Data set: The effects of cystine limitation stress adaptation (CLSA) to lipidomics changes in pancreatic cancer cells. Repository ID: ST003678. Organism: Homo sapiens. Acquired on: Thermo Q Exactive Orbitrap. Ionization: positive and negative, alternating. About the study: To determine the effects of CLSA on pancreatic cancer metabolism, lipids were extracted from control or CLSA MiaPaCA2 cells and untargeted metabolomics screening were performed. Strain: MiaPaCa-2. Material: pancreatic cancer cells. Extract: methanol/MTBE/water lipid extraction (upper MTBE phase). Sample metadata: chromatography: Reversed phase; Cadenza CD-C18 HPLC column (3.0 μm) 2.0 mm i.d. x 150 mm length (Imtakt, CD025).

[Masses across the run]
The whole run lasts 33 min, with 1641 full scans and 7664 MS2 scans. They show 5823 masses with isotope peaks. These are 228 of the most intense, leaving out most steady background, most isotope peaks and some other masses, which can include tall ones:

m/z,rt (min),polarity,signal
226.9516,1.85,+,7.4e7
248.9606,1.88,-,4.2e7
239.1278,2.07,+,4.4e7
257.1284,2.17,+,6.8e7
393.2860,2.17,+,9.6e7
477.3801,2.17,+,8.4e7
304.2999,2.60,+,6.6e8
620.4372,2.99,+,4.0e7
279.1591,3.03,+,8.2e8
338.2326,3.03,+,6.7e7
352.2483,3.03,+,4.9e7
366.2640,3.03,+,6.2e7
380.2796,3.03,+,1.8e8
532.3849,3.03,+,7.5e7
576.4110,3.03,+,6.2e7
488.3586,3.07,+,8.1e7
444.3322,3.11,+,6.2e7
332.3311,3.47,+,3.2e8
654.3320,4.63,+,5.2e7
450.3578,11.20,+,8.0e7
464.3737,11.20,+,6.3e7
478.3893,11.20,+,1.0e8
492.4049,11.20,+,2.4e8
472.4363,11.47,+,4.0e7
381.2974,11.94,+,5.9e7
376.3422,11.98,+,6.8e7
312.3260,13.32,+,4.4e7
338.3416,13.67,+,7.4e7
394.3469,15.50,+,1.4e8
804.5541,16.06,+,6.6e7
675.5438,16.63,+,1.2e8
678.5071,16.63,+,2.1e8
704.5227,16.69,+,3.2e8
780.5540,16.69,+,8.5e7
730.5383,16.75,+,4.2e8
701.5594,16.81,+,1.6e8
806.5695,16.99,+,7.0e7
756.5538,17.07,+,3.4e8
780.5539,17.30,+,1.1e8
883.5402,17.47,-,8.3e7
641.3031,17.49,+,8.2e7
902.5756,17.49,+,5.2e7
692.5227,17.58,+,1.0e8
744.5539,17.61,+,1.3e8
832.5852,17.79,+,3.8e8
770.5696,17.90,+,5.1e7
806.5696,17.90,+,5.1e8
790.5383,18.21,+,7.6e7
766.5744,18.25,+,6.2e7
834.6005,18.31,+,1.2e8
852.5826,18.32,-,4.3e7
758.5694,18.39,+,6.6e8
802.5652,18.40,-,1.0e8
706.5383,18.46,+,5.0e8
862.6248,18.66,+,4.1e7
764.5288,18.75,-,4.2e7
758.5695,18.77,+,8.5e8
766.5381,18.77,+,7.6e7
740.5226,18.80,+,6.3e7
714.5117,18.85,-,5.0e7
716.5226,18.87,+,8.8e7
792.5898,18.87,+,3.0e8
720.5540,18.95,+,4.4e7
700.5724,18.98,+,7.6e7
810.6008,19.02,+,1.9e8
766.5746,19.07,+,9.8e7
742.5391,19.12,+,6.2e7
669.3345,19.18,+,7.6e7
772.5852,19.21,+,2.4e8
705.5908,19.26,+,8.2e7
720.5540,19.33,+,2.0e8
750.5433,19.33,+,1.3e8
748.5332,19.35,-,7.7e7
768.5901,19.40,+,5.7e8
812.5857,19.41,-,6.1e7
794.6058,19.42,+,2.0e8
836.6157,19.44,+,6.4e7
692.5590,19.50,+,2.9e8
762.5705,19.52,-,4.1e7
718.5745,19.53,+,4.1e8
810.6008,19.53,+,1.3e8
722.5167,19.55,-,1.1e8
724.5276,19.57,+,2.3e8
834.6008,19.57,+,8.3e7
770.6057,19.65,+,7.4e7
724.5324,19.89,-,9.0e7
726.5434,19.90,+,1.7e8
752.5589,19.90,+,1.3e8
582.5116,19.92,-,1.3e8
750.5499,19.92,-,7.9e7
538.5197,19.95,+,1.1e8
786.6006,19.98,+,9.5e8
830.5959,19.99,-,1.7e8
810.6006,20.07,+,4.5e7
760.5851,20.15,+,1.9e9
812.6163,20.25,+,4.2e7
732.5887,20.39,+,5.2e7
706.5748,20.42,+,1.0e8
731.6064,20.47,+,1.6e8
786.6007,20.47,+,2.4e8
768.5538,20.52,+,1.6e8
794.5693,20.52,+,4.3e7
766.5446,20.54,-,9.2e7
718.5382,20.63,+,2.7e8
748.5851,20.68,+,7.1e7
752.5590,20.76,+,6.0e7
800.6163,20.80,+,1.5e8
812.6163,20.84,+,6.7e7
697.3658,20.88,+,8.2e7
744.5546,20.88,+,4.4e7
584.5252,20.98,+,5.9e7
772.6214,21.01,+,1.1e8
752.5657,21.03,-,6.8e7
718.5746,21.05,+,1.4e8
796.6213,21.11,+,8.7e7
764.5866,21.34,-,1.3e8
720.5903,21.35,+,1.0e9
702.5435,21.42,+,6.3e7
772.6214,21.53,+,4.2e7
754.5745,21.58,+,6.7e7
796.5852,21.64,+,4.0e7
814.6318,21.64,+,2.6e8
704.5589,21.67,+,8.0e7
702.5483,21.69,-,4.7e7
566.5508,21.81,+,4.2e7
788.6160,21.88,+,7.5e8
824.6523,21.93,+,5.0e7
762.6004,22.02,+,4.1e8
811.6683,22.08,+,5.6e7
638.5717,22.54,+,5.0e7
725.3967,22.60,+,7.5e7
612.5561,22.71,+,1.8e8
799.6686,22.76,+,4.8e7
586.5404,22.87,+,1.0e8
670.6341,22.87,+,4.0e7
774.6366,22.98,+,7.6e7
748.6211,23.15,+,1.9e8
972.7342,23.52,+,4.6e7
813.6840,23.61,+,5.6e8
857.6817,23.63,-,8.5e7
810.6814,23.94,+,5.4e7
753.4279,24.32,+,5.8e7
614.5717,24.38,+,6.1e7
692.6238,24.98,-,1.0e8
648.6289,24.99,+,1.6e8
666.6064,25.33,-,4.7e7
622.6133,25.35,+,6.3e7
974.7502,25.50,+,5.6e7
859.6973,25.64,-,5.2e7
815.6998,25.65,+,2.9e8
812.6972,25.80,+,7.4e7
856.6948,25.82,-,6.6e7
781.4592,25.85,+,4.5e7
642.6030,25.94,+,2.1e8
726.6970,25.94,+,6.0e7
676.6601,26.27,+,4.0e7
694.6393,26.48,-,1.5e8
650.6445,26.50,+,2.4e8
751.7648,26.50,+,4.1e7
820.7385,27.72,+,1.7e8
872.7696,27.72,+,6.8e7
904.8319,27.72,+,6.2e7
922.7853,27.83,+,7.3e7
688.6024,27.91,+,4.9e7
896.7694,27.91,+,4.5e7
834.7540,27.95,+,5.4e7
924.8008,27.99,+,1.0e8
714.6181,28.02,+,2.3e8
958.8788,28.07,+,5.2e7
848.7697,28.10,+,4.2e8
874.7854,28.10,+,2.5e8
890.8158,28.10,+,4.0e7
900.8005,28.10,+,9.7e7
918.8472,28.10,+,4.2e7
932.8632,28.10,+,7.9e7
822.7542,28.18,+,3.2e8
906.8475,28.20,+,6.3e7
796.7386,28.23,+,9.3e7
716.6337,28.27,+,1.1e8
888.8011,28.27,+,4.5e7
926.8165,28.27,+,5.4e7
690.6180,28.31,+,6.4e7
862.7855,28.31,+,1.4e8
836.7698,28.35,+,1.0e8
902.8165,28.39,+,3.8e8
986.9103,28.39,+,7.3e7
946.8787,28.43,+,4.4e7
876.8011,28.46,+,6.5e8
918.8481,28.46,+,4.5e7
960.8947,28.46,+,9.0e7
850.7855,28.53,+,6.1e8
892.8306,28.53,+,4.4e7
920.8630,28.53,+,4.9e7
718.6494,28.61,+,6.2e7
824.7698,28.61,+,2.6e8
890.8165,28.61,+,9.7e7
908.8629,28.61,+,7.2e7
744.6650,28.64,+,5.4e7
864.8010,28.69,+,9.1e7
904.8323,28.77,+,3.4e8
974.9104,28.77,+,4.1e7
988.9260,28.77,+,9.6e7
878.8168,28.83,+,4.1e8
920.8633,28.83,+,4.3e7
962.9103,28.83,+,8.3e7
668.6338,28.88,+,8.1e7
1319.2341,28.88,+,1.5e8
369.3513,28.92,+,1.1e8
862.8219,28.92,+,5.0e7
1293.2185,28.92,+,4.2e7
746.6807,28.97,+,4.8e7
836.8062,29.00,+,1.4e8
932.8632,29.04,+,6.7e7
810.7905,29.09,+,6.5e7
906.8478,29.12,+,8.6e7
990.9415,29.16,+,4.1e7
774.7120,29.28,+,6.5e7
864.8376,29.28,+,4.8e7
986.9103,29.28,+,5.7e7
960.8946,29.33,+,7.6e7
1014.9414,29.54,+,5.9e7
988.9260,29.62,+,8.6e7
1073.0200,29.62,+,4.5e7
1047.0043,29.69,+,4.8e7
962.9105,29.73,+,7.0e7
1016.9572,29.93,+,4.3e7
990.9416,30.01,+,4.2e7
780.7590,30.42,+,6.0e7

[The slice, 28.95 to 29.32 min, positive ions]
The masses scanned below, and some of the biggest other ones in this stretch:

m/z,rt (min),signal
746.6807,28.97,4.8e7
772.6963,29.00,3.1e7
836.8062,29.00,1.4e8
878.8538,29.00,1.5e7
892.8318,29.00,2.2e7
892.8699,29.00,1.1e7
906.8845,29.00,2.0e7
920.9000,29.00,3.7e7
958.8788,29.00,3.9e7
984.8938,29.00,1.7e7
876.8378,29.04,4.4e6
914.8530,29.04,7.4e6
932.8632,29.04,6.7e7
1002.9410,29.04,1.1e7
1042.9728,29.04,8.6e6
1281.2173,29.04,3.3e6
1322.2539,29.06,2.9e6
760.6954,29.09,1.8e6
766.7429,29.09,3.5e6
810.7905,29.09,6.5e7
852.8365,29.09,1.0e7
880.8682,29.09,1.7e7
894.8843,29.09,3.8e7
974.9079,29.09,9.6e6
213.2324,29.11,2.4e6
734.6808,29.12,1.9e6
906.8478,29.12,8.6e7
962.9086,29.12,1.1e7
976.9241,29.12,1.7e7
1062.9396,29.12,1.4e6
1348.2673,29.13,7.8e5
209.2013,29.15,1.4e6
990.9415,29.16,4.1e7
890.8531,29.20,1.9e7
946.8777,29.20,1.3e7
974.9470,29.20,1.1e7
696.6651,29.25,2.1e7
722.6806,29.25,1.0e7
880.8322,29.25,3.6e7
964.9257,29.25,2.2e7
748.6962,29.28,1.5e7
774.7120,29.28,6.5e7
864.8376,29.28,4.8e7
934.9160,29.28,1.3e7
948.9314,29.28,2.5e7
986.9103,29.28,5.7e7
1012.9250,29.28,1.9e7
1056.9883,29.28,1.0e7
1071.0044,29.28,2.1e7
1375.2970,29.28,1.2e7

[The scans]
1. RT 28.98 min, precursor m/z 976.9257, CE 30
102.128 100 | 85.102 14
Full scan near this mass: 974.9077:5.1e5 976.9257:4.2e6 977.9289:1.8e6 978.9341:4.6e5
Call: Tentative composition C62H122NO6+.
Peaks:
  85.102 = C6H13+

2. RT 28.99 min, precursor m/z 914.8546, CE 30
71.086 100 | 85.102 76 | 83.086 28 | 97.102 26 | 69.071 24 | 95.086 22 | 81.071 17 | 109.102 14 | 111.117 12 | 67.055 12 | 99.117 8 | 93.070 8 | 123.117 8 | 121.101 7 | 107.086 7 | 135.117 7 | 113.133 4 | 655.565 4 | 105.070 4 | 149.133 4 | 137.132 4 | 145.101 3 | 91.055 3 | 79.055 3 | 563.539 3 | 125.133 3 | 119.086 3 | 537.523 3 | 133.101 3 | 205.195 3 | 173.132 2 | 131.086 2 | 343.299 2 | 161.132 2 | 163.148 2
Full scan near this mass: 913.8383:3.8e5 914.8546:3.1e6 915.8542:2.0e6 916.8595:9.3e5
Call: Ion C59H112NO5+, likely [M+NH4]+ of C59H108O5; structure open. Class: Glycerolipids.
Peaks:
  67.055 = C5H7+
  69.071 = C5H9+
  71.086 = C5H11+
  81.071 = C6H9+
  83.086 = C6H11+
  85.102 = C6H13+
  93.070 = C7H9+
  95.086 = C7H11+
  97.102 = C7H13+
  99.117 = C7H15+
  107.086 = C8H11+
  109.102 = C8H13+
  111.117 = C8H15+
  113.133 = C8H17+
  121.101 = C9H13+
  123.117 = C9H15+
  135.117 = C10H15+

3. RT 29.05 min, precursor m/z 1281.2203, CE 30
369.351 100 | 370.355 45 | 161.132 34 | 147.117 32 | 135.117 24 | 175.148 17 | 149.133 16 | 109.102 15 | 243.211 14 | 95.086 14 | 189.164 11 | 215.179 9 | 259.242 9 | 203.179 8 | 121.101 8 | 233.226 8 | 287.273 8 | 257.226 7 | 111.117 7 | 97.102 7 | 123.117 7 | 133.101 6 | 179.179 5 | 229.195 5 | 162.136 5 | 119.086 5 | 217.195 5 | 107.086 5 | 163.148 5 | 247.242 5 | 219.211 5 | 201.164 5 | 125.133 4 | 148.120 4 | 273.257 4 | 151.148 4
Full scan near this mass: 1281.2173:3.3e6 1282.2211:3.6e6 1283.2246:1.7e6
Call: Fragments with one fitting formula: 163.148 C12H19+, 161.132 C12H17+, 149.133 C11H17+, 147.117 C11H15+, 135.117 C10H15+, 133.101 C10H13+, 123.117 C9H15+, 121.101 C9H13+, 119.086 C9H11+, 111.117 C8H15+, 109.102 C8H13+, 107.086 C8H11+, 97.102 C7H13+, 95.086 C7H11+.

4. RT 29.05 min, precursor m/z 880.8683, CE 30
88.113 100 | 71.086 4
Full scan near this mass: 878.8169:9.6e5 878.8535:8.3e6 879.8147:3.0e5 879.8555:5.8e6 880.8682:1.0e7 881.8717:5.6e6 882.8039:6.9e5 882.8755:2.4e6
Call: Tentative composition C56H114NO5+.

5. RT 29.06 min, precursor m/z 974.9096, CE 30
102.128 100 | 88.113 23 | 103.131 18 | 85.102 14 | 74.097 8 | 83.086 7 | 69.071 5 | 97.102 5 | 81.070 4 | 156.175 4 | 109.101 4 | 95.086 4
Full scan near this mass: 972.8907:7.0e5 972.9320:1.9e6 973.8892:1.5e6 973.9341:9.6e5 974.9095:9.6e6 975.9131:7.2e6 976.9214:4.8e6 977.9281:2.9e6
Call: Tentative composition C62H120NO6+.
Peaks:
  69.071 = C5H9+
  81.070 = C6H9+
  83.086 = C6H11+
  85.102 = C6H13+
  97.102 = C7H13+
  109.101 = C8H13+
  156.175 = C10H22N+

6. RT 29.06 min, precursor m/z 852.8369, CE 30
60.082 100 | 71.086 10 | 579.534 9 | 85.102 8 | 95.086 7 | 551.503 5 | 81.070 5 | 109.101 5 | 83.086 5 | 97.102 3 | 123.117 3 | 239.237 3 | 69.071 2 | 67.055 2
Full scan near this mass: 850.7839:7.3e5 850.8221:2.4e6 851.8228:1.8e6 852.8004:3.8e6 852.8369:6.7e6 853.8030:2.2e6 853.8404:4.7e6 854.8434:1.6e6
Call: Tentative composition C54H110NO5+.
Peaks:
  71.086 = C5H11+
  81.070 = C6H9+
  83.086 = C6H11+
  85.102 = C6H13+
  95.086 = C7H11+
  109.101 = C8H13+

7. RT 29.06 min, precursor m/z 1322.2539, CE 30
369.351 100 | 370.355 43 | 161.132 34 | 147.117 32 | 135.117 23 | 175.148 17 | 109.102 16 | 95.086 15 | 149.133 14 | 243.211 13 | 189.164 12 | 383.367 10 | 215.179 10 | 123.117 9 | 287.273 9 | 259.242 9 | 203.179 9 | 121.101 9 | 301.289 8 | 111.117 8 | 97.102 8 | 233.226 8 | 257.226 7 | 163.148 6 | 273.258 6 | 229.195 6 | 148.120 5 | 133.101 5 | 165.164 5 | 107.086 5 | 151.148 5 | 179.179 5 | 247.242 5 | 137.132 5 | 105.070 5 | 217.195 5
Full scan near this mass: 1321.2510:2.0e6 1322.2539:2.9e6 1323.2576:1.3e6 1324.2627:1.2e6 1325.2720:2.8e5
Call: Fragments with one fitting formula: 165.164 C12H21+, 163.148 C12H19+, 161.132 C12H17+, 151.148 C11H19+, 149.133 C11H17+, 147.117 C11H15+, 135.117 C10H15+, 133.101 C10H13+, 123.117 C9H15+, 121.101 C9H13+, 111.117 C8H15+, 109.102 C8H13+, 107.086 C8H11+, 97.102 C7H13+, 95.086 C7H11+.

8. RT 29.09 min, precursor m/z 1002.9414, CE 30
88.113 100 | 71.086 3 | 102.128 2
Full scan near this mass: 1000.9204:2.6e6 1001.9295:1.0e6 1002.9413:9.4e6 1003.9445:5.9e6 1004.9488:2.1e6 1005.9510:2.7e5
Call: Tentative composition C64H124NO6+.

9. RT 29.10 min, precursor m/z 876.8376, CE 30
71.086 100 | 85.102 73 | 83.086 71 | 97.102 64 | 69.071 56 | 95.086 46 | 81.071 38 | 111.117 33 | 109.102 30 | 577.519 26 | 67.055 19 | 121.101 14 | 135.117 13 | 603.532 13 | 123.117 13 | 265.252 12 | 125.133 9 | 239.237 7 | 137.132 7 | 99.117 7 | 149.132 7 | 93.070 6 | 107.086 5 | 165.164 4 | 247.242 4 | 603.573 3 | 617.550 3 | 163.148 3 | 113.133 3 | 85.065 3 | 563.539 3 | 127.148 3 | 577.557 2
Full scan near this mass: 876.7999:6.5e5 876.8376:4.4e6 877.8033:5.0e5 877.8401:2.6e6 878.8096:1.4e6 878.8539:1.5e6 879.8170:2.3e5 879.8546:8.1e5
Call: Tentative composition C56H110NO5+.
Peaks:
  67.055 = C5H7+
  69.071 = C5H9+
  71.086 = C5H11+
  81.071 = C6H9+
  83.086 = C6H11+
  85.102 = C6H13+
  93.070 = C7H9+
  95.086 = C7H11+
  97.102 = C7H13+
  99.117 = C7H15+
  107.086 = C8H11+
  109.102 = C8H13+
  111.117 = C8H15+
  121.101 = C9H13+
  123.117 = C9H15+
  125.133 = C9H17+
  135.117 = C10H15+
  137.132 = C10H17+
  149.132 = C11H17+
  165.164 = C12H21+
  239.237 = C16H31O+
  265.252 = C18H33O+
  577.519 = C37H69O4+

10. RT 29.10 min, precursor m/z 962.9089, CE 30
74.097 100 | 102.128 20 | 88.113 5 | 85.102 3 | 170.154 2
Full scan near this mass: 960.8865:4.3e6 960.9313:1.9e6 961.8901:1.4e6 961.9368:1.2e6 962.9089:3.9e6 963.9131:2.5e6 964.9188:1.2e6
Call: Ion formula C61H120NO6+; adduct and structure open. Class: Glycerolipids.

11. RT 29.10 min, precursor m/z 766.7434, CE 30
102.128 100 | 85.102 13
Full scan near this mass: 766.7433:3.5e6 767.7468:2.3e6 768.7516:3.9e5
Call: Tentative composition C52H96NO2+. A better scan would help confirm this.
Peaks:
  85.102 = C6H13+
  102.128 = C6H16N+

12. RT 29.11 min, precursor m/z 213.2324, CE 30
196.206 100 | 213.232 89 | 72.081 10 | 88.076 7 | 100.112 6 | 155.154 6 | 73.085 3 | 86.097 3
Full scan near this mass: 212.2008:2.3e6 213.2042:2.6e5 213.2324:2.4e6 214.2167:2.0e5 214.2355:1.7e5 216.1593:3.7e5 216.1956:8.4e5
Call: Ion C13H29N2+, likely [M+H]+ of C13H28N2; structure open. Class: Organonitrogen compounds.
Peaks:
  72.081 = C4H10N+
  100.112 = C6H14N+
  155.154 = C9H19N2+
  196.206 = C13H26N+
  213.232 = precursor

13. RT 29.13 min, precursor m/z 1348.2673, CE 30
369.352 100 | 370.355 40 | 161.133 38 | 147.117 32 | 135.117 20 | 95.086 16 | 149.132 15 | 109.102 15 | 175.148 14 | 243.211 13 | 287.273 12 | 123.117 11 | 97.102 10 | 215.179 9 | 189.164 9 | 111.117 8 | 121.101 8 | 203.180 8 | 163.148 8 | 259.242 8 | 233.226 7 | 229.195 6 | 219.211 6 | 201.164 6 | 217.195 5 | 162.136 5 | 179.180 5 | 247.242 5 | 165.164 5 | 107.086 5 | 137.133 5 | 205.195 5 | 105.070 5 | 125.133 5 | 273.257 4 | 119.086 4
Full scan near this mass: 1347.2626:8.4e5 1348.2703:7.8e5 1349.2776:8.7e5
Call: Fragments with one fitting formula: 163.148 C12H19+, 161.133 C12H17+, 149.132 C11H17+, 147.117 C11H15+, 135.117 C10H15+, 123.117 C9H15+, 121.101 C9H13+, 111.117 C8H15+, 109.102 C8H13+, 97.102 C7H13+, 95.086 C7H11+.

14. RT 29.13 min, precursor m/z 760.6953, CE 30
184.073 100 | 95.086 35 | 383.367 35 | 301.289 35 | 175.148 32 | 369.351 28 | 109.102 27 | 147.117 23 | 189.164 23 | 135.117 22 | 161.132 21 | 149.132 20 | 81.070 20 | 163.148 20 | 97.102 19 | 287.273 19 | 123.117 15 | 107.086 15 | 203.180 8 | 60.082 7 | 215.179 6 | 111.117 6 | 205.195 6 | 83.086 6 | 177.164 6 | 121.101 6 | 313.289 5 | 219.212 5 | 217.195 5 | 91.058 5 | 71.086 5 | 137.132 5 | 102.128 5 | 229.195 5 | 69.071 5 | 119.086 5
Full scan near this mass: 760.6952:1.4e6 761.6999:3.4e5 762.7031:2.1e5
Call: Fragments with one fitting formula: 163.148 C12H19+, 161.132 C12H17+, 149.132 C11H17+, 147.117 C11H15+, 135.117 C10H15+, 123.117 C9H15+, 121.101 C9H13+, 111.117 C8H15+, 109.102 C8H13+, 107.086 C8H11+, 97.102 C7H13+, 95.086 C7H11+, 83.086 C6H11+, 81.070 C6H9+, 60.082 C3H10N+.

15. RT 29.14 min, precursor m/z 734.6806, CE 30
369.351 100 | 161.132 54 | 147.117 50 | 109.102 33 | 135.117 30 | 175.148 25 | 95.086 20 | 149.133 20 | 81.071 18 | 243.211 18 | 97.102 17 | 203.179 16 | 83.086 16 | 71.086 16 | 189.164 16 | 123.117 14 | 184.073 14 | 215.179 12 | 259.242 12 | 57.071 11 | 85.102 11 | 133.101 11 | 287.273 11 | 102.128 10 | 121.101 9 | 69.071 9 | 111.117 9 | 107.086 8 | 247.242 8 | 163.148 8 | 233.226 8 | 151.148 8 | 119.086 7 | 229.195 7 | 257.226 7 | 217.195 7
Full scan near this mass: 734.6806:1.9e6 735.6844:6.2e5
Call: Tentative composition C50H88NO2+. Class: Steroids and steroid derivatives.
Peaks:
  57.071 = C4H9+
  69.071 = C5H9+
  71.086 = C5H11+
  81.071 = C6H9+
  83.086 = C6H11+
  85.102 = C6H13+
  95.086 = C7H11+
  97.102 = C7H13+
  107.086 = C8H11+
  109.102 = C8H13+
  111.117 = C8H15+
  119.086 = C9H11+
  121.101 = C9H13+
  123.117 = C9H15+
  133.101 = C10H13+
  135.117 = C10H15+
  147.117 = C11H15+
  149.133 = C11H17+
  151.148 = C11H19+
  161.132 = C12H17+
  163.148 = C12H19+
  175.148 = C13H19+
  189.164 = C14H21+
  203.179 = C15H23+
  215.179 = C16H23+
  217.195 = C16H25+
  229.195 = C17H25+
  233.226 = C17H29+
  243.211 = C18H27+
  247.242 = C18H31+
  257.226 = C19H29+
  259.242 = C19H31+
  287.273 = C21H35+
  369.351 = C27H45+

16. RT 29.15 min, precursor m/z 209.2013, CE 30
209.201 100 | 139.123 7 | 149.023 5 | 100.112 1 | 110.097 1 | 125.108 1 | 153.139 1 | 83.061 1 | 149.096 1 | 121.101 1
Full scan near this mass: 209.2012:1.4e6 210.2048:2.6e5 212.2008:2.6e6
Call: Tentative composition C13H25N2+.
Peaks:
  83.061 = C4H7N2+
  100.112 = C6H14N+
  110.097 = C7H12N+
  121.101 = C9H13+
  125.108 = C7H13N2+
  139.123 = C8H15N2+
  153.139 = C9H17N2+
  209.201 = precursor

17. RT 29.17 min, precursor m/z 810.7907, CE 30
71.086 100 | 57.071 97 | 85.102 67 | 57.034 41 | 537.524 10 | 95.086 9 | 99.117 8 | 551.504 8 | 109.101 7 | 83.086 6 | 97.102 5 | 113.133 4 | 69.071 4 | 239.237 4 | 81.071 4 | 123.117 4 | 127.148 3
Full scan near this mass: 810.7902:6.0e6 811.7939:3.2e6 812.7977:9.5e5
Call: Ion C51H104NO5+, likely [M+NH4]+ of C51H100O5; structure open. Class: Glycerolipids.
Peaks:
  57.034 = C3H5O+
  57.071 = C4H9+
  69.071 = C5H9+
  71.086 = C5H11+
  81.071 = C6H9+
  83.086 = C6H11+
  85.102 = C6H13+
  95.086 = C7H11+
  97.102 = C7H13+
  99.117 = C7H15+
  109.101 = C8H13+
  113.133 = C8H17+
  239.237 = C16H31O+
  537.524 = C35H69O3+

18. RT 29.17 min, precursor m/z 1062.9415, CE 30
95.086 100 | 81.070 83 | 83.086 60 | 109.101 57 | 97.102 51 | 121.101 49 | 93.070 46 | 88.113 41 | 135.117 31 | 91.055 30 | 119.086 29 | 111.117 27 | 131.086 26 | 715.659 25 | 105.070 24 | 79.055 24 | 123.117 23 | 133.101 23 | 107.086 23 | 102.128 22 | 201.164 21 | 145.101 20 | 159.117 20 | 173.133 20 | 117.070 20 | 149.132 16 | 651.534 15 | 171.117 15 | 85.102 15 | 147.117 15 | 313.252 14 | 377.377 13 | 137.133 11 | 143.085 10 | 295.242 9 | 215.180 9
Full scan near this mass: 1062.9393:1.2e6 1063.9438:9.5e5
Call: Ion formula C69H124NO6+; adduct and structure open. Class: Glycerolipids.
Peaks:
  79.055 = C6H7+
  81.070 = C6H9+
  83.086 = C6H11+
  85.102 = C6H13+
  91.055 = C7H7+
  93.070 = C7H9+
  95.086 = C7H11+
  97.102 = C7H13+
  105.070 = C8H9+
  107.086 = C8H11+
  109.101 = C8H13+
  111.117 = C8H15+
  117.070 = C9H9+
  119.086 = C9H11+
  121.101 = C9H13+
  123.117 = C9H15+
  131.086 = C10H11+
  133.101 = C10H13+
  135.117 = C10H15+
  137.133 = C10H17+
  143.085 = C11H11+
  145.101 = C11H13+
  147.117 = C11H15+
  149.132 = C11H17+
  159.117 = C12H15+
  171.117 = C13H15+
  173.133 = C13H17+
  201.164 = C15H21+
  215.180 = C16H23+
  295.242 = C22H31+
  313.252 = C22H33O+
  377.377 = C26H49O+
  651.534 = C43H71O4+
  715.659 = C47H87O4+

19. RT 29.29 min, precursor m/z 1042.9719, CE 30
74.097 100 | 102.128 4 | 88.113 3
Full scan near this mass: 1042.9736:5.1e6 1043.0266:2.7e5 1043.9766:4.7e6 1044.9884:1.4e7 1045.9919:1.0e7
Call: Tentative composition C67H128NO6+. Class: Glycerolipids.

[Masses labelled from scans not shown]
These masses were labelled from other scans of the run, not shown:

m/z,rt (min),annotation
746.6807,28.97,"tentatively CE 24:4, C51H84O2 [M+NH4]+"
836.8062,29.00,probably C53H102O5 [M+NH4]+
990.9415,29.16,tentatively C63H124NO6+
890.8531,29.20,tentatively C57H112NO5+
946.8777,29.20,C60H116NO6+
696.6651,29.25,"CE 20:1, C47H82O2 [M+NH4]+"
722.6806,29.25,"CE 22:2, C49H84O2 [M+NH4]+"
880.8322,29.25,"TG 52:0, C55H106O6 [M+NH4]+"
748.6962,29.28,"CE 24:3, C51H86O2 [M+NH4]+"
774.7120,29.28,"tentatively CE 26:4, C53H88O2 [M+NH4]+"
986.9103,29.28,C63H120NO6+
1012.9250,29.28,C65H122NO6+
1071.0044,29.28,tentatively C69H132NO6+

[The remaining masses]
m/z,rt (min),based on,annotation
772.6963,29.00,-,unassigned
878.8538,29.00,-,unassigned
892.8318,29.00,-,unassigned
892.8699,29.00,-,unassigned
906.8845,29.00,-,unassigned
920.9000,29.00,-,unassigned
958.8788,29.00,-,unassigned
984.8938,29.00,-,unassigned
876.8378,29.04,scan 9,tentatively C56H110NO5+
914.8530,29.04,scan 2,probably C59H108O5 [M+NH4]+
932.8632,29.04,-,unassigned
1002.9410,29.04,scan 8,tentatively C64H124NO6+
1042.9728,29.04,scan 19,tentatively C67H128NO6+
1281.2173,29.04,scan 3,unassigned
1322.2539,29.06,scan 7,unassigned
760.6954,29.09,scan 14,unassigned
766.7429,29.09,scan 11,tentatively C52H96NO2+
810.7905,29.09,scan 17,probably C51H100O5 [M+NH4]+
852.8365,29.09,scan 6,tentatively C54H110NO5+
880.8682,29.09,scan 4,tentatively C56H114NO5+
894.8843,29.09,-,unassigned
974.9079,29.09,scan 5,tentatively C62H120NO6+
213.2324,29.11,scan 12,probably C13H28N2 [M+H]+
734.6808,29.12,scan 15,tentatively C50H88NO2+
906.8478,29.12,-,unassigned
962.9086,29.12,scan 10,C61H120NO6+
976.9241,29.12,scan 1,tentatively C62H122NO6+
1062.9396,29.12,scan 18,C69H124NO6+
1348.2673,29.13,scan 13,unassigned
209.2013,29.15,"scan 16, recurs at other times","tentatively C13H25N2+ (perhaps background, or a peak's tail)"
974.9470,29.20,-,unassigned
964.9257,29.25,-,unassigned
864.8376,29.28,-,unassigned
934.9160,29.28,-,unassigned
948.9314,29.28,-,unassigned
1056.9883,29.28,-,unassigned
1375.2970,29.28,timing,probably [2M+NH4]+ of the molecule that gives 696.6651 (CE 20:1)

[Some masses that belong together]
- At 29.25 min, 2 masses probably come from one molecule, CE 20:1 (C47H82O2): 696.6651 [M+NH4]+ and 1375.2970 [2M+NH4]+.